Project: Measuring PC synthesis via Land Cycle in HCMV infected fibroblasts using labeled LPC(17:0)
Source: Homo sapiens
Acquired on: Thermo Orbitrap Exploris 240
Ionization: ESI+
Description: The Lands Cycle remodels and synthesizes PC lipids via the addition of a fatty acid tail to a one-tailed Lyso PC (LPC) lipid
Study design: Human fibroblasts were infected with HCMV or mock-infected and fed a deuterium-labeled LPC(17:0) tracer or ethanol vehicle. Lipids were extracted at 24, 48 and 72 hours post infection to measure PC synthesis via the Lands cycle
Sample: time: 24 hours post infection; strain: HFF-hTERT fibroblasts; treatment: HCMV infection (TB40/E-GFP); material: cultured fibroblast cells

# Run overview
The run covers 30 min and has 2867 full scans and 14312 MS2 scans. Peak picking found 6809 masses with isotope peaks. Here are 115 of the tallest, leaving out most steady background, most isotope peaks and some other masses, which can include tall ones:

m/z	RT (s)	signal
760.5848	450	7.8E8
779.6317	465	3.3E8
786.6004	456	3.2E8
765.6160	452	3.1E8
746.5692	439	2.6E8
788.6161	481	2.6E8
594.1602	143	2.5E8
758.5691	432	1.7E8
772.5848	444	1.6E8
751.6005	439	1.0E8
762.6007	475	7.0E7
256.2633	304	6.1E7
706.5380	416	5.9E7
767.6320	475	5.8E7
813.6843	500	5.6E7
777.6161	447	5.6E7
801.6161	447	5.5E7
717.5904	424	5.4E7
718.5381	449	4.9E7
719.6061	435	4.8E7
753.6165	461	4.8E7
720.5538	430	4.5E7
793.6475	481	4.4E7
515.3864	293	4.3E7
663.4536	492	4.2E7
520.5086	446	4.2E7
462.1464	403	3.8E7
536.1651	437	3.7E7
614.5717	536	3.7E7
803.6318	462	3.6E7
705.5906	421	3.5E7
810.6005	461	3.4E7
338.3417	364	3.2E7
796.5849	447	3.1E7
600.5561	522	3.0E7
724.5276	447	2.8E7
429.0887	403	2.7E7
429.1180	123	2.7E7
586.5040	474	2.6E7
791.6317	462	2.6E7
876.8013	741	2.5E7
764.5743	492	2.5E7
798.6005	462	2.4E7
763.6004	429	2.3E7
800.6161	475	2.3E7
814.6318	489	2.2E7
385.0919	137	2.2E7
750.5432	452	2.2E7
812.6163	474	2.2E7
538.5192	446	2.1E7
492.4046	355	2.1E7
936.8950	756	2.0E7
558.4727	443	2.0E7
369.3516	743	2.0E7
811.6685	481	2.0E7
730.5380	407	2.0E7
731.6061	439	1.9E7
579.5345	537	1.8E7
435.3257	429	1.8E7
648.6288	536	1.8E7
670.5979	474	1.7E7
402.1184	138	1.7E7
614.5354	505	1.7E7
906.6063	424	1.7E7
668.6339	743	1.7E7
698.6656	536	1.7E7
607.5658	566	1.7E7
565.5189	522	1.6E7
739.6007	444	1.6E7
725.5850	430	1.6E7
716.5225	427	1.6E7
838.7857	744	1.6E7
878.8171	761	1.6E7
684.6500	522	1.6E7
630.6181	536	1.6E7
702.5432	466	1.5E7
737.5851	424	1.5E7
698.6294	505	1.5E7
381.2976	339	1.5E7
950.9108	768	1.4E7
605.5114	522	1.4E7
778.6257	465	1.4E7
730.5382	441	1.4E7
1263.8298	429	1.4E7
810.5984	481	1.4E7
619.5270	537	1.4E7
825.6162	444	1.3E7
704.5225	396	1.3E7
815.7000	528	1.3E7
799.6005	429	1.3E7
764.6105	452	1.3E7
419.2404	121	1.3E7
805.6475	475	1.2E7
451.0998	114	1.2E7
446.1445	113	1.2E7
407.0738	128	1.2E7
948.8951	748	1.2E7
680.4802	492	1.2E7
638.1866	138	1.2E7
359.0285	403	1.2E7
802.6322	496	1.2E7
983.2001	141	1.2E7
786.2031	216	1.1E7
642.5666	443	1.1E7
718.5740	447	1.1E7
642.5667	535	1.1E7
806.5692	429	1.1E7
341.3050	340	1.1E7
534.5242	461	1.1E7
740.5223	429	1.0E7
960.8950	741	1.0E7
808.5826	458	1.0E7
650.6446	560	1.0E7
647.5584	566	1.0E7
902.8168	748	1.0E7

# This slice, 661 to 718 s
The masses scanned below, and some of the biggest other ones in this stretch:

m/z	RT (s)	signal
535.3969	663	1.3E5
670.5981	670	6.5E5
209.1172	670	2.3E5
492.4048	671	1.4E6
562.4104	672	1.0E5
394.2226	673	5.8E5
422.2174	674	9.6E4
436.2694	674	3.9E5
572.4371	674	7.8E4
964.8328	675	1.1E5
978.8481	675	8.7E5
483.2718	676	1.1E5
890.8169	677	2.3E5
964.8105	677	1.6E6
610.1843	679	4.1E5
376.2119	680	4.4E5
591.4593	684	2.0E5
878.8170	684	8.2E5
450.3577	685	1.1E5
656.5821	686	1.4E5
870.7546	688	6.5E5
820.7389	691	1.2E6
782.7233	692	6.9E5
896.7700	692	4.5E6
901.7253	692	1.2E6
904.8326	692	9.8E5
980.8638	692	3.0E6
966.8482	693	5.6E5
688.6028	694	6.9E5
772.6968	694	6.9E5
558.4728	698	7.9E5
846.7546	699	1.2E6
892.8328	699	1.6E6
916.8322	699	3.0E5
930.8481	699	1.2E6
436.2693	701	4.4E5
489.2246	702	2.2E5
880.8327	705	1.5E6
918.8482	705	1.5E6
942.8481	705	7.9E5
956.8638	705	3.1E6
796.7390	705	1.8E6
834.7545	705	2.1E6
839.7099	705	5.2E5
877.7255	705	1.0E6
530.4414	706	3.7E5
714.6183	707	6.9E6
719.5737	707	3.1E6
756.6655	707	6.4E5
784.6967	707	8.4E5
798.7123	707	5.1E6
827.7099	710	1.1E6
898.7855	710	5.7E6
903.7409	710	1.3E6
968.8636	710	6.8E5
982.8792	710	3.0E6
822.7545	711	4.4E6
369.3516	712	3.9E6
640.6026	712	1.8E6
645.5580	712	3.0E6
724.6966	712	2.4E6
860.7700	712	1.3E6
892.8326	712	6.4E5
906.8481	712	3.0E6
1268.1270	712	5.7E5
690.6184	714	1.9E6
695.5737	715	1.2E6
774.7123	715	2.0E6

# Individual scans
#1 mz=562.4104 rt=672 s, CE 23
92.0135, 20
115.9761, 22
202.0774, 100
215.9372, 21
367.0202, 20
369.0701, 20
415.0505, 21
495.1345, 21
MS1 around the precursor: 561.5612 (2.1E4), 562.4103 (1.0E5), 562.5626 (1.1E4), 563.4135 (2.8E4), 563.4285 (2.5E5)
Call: Tentative formulas, best first: C33H56NO6+ 0.18.

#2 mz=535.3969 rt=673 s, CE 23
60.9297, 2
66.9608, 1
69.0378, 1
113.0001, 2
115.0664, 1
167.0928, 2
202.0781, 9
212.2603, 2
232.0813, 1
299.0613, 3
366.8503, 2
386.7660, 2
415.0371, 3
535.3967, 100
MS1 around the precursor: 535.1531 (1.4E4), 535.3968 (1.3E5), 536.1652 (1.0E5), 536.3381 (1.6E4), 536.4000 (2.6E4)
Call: Best ion formula, uncertain: C30H56NaO6+. Another ion of the same compound would help confirm this.

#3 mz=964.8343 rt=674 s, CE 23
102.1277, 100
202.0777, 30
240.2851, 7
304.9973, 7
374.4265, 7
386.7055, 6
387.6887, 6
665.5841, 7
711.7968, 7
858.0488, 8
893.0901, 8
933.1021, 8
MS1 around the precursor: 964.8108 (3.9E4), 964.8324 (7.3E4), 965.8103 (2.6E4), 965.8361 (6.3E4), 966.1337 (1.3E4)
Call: Best ion formula, uncertain: C62H110NO6+. This scan alone may not settle the call. Estimated probability 0.80.

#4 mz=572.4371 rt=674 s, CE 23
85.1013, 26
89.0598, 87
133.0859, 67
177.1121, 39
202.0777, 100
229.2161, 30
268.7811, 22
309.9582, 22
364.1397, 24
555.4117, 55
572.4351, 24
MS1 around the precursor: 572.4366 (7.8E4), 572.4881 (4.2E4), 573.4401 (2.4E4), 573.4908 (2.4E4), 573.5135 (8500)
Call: Ion formula C28H62NO10+; adduct and structure open. Estimated probability 0.97. Class: Organooxygen compounds.
Assigned peaks:
- m/z 572.4351 precursor
- m/z 555.4117 C28H59O10+ (loss of NH3)
- m/z 229.2161 C14H29O2+
- m/z 177.1121 C8H17O4+
- m/z 133.0859 C6H13O3+
- m/z 89.0598 C4H9O2+
- m/z 85.1013 C6H13+

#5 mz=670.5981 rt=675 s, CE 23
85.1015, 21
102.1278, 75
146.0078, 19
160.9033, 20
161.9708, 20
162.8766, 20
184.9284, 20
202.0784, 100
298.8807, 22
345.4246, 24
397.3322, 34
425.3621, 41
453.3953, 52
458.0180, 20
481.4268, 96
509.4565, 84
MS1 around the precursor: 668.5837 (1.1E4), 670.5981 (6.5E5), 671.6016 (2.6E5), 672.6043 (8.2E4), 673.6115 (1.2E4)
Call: Ion formula C40H80NO6+; adduct and structure open.

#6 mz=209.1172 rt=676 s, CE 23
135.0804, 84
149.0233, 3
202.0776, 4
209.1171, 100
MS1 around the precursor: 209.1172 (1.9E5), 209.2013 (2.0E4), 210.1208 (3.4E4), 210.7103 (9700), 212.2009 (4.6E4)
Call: Likely formula C12H16O3 ([M+H]+, ion C12H17O3+). Estimated probability 0.80.
Assigned peaks:
- m/z 209.1171 precursor
- m/z 135.0804 C9H11O+ (loss of C3H6O2)

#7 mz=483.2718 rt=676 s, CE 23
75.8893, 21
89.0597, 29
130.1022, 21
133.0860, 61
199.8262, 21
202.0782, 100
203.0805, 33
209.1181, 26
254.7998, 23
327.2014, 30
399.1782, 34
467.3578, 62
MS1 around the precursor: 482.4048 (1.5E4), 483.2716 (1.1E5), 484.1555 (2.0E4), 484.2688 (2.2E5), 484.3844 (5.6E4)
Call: No annotation.

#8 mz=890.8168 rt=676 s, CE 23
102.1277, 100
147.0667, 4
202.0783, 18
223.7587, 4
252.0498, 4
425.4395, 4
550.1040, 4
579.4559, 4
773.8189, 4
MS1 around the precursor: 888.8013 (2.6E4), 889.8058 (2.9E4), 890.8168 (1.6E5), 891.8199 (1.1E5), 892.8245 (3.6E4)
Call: Best ion formula, uncertain: C56H108NO6+. Estimated probability 0.73.

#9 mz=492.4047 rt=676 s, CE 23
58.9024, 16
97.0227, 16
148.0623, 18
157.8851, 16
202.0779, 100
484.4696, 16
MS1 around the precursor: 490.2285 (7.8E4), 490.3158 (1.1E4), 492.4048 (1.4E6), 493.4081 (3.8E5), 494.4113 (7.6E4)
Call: Best ion formula, uncertain: C30H54NO4+. This scan alone may not settle the call.

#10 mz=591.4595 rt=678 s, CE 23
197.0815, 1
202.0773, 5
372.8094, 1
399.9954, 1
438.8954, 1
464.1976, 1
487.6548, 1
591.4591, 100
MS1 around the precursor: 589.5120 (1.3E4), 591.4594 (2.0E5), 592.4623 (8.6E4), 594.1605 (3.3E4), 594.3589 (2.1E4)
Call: Ion formula C34H64NaO6+; adduct and structure open. Another ion of the same compound would help confirm this.

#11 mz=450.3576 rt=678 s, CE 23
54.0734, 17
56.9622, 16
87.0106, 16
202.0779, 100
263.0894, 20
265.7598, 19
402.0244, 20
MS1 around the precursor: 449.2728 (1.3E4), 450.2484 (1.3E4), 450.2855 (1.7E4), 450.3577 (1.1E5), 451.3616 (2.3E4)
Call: Best ion formula, uncertain: C27H48NO4+. This scan alone may not settle the call.

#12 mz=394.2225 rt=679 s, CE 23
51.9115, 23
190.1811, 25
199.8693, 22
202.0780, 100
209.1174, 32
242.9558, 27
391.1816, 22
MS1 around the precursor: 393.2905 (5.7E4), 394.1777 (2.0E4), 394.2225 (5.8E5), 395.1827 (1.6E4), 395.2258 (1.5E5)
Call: Best ion formula, uncertain: C21H32NO6+. This scan alone may not settle the call. Estimated probability 0.74.
Assigned peaks:
- m/z 209.1174 C12H17O3+ (loss of C9H15NO3)
- m/z 190.1811 C10H24NO2+

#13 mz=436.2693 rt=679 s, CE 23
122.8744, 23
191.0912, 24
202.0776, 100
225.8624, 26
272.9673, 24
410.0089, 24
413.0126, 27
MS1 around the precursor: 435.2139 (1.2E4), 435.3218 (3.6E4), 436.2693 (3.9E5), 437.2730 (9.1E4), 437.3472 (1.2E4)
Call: Best ion formula, uncertain: C24H38NO6+. Much of the strong signal is not assigned to this ion.

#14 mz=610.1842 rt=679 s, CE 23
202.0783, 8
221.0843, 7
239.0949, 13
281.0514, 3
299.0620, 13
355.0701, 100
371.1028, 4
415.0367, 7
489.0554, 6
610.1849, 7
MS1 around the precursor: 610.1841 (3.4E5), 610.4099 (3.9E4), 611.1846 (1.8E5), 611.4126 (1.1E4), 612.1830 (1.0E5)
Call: Reads as siloxane background ion. Estimated probability 0.95.

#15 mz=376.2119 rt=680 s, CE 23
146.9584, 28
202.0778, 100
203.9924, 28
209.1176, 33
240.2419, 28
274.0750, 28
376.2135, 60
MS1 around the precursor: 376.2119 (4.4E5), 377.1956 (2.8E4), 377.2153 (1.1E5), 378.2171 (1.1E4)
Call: Best ion formula, uncertain: C21H30NO5+. This scan alone may not settle the call. Estimated probability 0.81.
Assigned peaks:
- m/z 376.2135 precursor
- m/z 209.1176 C12H17O3+ (loss of C9H13NO2)

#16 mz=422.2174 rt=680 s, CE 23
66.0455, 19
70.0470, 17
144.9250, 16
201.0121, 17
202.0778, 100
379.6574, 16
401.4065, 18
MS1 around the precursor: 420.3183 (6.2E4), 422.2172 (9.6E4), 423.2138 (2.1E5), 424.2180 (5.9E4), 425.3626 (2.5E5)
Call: Best ion formula, uncertain: C22H32NO7+. Another ion of the same compound would help confirm this. Estimated probability 0.80.

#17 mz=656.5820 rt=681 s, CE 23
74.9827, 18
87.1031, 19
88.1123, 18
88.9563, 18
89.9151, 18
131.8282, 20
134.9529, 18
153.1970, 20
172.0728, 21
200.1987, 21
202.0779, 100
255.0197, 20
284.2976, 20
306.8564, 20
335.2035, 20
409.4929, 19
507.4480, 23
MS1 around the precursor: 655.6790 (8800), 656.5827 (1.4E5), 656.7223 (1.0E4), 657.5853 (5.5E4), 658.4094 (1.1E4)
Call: Best ion formula, uncertain: C39H78NO6+. This scan alone may not settle the call.

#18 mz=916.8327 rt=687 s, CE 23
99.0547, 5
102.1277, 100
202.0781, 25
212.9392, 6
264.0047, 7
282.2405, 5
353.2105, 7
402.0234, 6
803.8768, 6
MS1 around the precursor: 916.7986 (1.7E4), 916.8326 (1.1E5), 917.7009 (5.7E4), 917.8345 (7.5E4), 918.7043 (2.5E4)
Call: Ion formula C58H110NO6+; adduct and structure open. Estimated probability 0.90.
Assigned peaks:
- m/z 353.2105 C23H29O3+

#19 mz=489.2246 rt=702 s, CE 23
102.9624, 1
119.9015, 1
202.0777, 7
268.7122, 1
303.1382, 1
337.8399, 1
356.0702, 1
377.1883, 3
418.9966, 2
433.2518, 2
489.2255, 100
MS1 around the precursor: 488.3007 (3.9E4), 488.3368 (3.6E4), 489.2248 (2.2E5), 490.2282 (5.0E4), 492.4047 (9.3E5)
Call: Not annotated.

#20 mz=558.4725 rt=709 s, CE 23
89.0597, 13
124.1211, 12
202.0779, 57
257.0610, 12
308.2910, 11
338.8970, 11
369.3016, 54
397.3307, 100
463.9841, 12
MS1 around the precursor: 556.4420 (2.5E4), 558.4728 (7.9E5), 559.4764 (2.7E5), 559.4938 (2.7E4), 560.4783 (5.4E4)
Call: Likely formula C32H60O6 ([M+NH4]+, ion C32H64NO6+).

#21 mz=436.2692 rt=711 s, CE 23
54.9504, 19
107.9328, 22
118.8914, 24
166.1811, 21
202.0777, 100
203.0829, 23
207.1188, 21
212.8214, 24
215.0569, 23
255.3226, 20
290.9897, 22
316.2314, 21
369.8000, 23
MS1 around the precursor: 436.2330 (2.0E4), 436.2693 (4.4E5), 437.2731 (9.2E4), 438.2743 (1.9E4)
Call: Best ion formula, uncertain: C24H38NO6+. This scan alone may not settle the call. Much of the strong signal is not assigned to this ion.

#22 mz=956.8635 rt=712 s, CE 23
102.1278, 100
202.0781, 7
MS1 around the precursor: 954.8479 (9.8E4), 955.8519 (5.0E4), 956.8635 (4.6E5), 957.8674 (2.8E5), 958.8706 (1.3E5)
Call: Best ion formula, uncertain: C61H114NO6+. Estimated probability 0.79.

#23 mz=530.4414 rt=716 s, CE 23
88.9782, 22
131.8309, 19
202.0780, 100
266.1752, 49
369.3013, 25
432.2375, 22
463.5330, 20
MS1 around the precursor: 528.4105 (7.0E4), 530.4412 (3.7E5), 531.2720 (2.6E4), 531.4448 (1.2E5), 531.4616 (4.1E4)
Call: Best ion formula, uncertain: C30H60NO6+.

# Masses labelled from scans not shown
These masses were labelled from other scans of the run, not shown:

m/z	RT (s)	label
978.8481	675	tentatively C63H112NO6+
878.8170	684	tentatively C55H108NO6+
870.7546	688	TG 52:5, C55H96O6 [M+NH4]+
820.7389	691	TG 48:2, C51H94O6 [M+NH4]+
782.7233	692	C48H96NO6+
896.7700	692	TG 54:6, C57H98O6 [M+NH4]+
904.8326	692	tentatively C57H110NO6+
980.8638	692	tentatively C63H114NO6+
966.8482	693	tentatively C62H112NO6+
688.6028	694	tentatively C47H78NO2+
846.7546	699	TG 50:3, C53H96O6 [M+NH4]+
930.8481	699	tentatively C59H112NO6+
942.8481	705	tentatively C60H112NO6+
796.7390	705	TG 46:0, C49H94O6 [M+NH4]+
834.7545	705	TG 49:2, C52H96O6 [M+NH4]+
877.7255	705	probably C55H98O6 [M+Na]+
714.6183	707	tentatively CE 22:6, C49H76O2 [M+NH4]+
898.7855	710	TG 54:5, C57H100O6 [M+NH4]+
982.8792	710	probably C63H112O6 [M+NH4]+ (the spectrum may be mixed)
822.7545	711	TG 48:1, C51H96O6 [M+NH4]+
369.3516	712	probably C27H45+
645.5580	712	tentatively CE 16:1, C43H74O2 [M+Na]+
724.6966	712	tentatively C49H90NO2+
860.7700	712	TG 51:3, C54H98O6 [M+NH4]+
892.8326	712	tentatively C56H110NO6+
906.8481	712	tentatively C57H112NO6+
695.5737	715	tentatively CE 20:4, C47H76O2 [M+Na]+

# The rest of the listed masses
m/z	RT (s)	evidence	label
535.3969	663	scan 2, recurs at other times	tentatively C30H56NaO6+ (perhaps background, or a peak's tail)
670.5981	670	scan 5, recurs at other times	probably C40H80NO6+ (perhaps background, or a peak's tail)
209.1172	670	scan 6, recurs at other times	probably C12H16O3 [M+H]+ (perhaps background, or a peak's tail)
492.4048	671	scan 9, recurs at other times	tentatively C30H54NO4+ (perhaps background, or a peak's tail)
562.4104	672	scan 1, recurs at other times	not assigned (perhaps background, or a peak's tail)
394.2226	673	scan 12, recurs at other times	tentatively C21H32NO6+ (perhaps background, or a peak's tail)
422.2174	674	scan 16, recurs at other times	tentatively C22H32NO7+ (perhaps background, or a peak's tail)
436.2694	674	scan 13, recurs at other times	tentatively C24H38NO6+ (the spectrum may be mixed) (perhaps background, or a peak's tail)
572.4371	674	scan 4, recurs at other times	C28H62NO10+ (perhaps background, or a peak's tail)
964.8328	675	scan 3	tentatively C62H110NO6+
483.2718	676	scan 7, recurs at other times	not assigned (perhaps background, or a peak's tail)
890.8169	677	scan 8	tentatively C56H108NO6+
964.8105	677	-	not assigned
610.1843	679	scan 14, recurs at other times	probably a siloxane background ion (perhaps background, or a peak's tail)
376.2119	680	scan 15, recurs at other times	tentatively C21H30NO5+ (perhaps background, or a peak's tail)
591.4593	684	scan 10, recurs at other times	probably C34H64NaO6+ (perhaps background, or a peak's tail)
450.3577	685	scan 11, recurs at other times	tentatively C27H48NO4+ (perhaps background, or a peak's tail)
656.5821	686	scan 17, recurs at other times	tentatively C39H78NO6+ (perhaps background, or a peak's tail)
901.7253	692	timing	probably [M+Na]+ of the molecule that gives 896.7700 (TG 54:6)
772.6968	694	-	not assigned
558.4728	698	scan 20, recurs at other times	probably C32H60O6 [M+NH4]+ (perhaps background, or a peak's tail)
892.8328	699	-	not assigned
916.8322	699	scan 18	C58H110NO6+
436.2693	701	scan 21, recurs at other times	tentatively C24H38NO6+ (the spectrum may be mixed) (perhaps background, or a peak's tail)
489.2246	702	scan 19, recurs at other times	not assigned (perhaps background, or a peak's tail)
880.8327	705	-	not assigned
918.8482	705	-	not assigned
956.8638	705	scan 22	tentatively C61H114NO6+
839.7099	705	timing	probably [M+Na]+ of the molecule that gives 834.7545 (TG 49:2)
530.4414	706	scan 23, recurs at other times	tentatively C30H60NO6+ (perhaps background, or a peak's tail)
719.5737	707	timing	probably [M+Na]+ of the molecule that gives 714.6183 (tentatively CE 22:6)
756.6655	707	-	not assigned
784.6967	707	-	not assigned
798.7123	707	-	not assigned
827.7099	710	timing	probably [M+Na]+ of the molecule that gives 822.7545 (TG 48:1)
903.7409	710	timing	probably [M+Na]+ of the molecule that gives 898.7855 (TG 54:5)
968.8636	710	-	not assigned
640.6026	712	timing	probably [M+NH4]+ of the molecule that gives 645.5580 (tentatively CE 16:1)
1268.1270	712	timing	probably [2M+Na]+ of the molecule that gives 645.5580 (tentatively CE 16:1)
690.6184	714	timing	probably [M+NH4]+ of the molecule that gives 695.5737 (tentatively CE 20:4)
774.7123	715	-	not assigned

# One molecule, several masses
- At 692 s, 2 masses probably come from one molecule, TG 54:6 (C57H98O6): 896.7700 [M+NH4]+ and 901.7253 [M+Na]+.
- At 705 s, 2 masses probably come from one molecule, TG 49:2 (C52H96O6): 834.7545 [M+NH4]+ and 839.7099 [M+Na]+.
- At 707 s, 2 masses probably come from one molecule, tentatively CE 22:6 (C49H76O2): 714.6183 [M+NH4]+ and 719.5737 [M+Na]+.
- At 710 s, 2 masses probably come from one molecule, TG 54:5 (C57H100O6): 898.7855 [M+NH4]+ and 903.7409 [M+Na]+.
- At 711 s, 2 masses probably come from one molecule, TG 48:1 (C51H96O6): 822.7545 [M+NH4]+ and 827.7099 [M+Na]+.
- At 712 s, 3 masses probably come from one molecule, tentatively CE 16:1 (C43H74O2): 645.5580 [M+Na]+, 640.6026 [M+NH4]+ and 1268.1270 [2M+Na]+.
- At 715 s, 2 masses probably come from one molecule, tentatively CE 20:4 (C47H76O2): 695.5737 [M+Na]+ and 690.6184 [M+NH4]+.